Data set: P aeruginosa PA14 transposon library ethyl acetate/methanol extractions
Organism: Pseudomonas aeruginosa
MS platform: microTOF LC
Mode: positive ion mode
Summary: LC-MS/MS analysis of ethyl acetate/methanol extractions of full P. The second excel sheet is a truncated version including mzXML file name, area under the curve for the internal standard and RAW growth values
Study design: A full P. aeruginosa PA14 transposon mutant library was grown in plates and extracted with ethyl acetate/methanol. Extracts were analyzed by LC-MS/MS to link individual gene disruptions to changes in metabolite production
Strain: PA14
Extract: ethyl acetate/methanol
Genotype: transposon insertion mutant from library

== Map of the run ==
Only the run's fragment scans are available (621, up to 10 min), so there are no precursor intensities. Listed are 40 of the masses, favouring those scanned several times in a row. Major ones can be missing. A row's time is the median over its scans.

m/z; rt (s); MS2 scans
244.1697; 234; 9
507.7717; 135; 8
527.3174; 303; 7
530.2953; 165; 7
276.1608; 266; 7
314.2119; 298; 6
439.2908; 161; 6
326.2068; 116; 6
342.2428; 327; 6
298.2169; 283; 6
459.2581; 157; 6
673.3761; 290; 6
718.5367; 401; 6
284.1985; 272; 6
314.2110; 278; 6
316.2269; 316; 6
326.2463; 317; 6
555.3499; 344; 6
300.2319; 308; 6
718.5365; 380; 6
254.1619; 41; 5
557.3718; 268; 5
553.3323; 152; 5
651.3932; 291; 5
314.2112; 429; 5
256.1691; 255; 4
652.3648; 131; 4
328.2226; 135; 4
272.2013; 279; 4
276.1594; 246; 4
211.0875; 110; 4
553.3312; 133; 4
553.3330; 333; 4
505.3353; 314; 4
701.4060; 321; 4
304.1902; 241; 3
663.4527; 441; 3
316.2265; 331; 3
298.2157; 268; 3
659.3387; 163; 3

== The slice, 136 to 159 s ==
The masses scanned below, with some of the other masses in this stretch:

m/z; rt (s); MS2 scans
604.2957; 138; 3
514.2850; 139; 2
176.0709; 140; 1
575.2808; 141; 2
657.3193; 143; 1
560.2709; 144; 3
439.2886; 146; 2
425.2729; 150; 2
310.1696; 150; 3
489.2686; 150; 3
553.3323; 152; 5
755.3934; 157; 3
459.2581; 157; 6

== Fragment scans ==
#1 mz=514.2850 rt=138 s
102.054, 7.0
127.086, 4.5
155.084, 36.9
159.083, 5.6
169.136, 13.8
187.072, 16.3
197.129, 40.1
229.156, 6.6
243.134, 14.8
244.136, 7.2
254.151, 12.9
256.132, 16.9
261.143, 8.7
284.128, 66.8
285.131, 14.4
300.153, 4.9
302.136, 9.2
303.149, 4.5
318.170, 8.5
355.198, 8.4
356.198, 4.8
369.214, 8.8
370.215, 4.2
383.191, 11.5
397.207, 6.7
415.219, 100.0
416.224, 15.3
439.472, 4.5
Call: Ion C23H40N5O8+, likely [M+H]+ of C23H39N5O8; structure open. Confidence 0.94.
Assigned peaks:
- 415.219 C18H31N4O7+ (loss of C5H9NO)
- 397.207 C18H29N4O6+
- 383.191 C17H27N4O6+
- 356.198 C20H26N3O3+
- 318.170 C18H24NO4+
- 303.149 C8H23N4O8+
- 302.136 C12H20N3O6+
- 261.143 C11H21N2O5+
- 254.151 C12H20N3O3+
- 243.134 C11H19N2O4+
- 229.156 C11H21N2O3+
- 197.129 C10H17N2O2+
- 187.072 C7H11N2O4+
- 155.084 C12H11+
- 127.086 C6H11N2O+
- 102.054 C4H8NO2+

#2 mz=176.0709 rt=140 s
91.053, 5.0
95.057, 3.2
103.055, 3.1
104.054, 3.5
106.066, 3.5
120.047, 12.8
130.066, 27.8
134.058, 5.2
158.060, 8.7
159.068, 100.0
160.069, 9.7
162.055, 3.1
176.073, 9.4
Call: Ion C10H10NO2+, likely [M+H]+ of C10H9NO2; structure open. Confidence 0.96.
Candidates for C10H9NO2 [M+H]+, with the chance of each:
- 1-hydroxy-2-methylquinolin-4-one, Cc1cc(=O)c2ccccc2n1O: 0.46
- none of these: 0.54
Assigned peaks:
- 158.060 C10H8NO+ (loss of H2O)
- 130.066 C9H8N+ (loss of CH2O2)
- 91.053 C7H7+ (loss of C3H3NO2)

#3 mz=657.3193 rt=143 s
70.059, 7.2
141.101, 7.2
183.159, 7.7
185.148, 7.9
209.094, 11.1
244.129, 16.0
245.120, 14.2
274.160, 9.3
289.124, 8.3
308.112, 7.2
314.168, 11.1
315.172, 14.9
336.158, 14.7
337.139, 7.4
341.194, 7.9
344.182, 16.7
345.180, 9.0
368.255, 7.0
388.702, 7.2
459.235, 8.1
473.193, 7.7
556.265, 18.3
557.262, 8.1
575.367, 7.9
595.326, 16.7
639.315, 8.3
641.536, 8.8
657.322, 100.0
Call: Composition C30H46N6NaO9+; not identified further. Another ion of the same compound would help confirm this. Confidence 0.90.
Assigned peaks:
- 657.322 precursor
- 639.315 C30H44N6NaO8+ (loss of H2O)
- 595.326 C29H44N6NaO6+ (loss of CH2O3)

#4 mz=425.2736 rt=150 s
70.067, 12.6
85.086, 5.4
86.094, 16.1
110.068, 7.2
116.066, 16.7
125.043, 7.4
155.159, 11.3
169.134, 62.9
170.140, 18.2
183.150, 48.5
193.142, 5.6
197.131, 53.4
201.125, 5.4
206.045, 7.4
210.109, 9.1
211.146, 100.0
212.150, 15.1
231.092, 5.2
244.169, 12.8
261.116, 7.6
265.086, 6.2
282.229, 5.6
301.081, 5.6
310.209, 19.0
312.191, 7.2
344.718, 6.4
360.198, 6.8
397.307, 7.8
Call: Ion C21H37N4O5+, likely [M+H]+ of C21H36N4O5; structure open. Confidence 0.95.
Candidates for C21H36N4O5 [M+H]+, with the chance of each:
- CC(C)CC(N)C(=O)N1CCCC1C(=O)NC(C(=O)N1CCCC1C(=O)O)C(C)C (in silico): 0.14
- CCC(C)C(N)C(=O)N1CCCC1C(=O)NC(C(=O)N1CCCC1C(=O)O)C(C)C (in silico): 0.04
- none of these: 0.82
Assigned peaks:
- 312.191 C15H26N3O4+
- 310.209 C16H28N3O3+
- 261.116 C9H17N4O5+
- 244.169 C16H22NO+
- 231.092 C16H11N2+
- 210.109 C6H16N3O5+
- 206.045 C10H8NO4+
- 201.125 C9H17N2O3+
- 197.131 C15H17+
- 193.142 C9H21O4+
- 183.150 C10H19N2O+
- 169.134 C9H17N2O+
- 70.067 C4H8N+

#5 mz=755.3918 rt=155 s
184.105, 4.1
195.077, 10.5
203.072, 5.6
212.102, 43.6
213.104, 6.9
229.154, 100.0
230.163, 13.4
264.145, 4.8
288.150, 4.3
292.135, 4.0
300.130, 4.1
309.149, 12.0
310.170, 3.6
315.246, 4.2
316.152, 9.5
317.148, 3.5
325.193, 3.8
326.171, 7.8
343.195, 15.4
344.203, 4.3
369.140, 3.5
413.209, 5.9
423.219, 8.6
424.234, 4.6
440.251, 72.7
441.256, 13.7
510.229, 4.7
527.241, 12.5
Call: Ion C33H55N8O12+, likely [M+H]+ of C33H54N8O12; structure open. Confidence 0.96.
Assigned peaks:
- 315.246 C20H31N2O+
- 212.102 C9H14N3O3+
- 195.077 C9H11N2O3+

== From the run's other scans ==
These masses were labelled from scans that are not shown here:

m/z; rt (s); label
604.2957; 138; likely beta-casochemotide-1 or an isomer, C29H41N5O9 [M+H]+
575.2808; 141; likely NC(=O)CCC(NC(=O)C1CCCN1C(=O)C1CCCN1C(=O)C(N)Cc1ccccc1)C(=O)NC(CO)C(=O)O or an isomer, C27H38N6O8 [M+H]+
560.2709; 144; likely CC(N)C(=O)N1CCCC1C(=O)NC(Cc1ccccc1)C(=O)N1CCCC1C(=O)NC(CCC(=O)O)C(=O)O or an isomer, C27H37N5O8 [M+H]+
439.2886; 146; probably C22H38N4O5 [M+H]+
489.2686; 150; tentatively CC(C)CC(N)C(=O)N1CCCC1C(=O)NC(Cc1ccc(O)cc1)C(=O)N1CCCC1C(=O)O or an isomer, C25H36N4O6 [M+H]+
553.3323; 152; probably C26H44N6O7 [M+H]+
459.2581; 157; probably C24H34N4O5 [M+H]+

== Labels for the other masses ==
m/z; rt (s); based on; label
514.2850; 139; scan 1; probably C23H39N5O8 [M+H]+
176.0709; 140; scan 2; probably C10H9NO2 [M+H]+
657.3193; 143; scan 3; probably C30H46N6NaO9+
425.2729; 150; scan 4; probably C21H36N4O5 [M+H]+
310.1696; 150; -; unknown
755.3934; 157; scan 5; probably C33H54N8O12 [M+H]+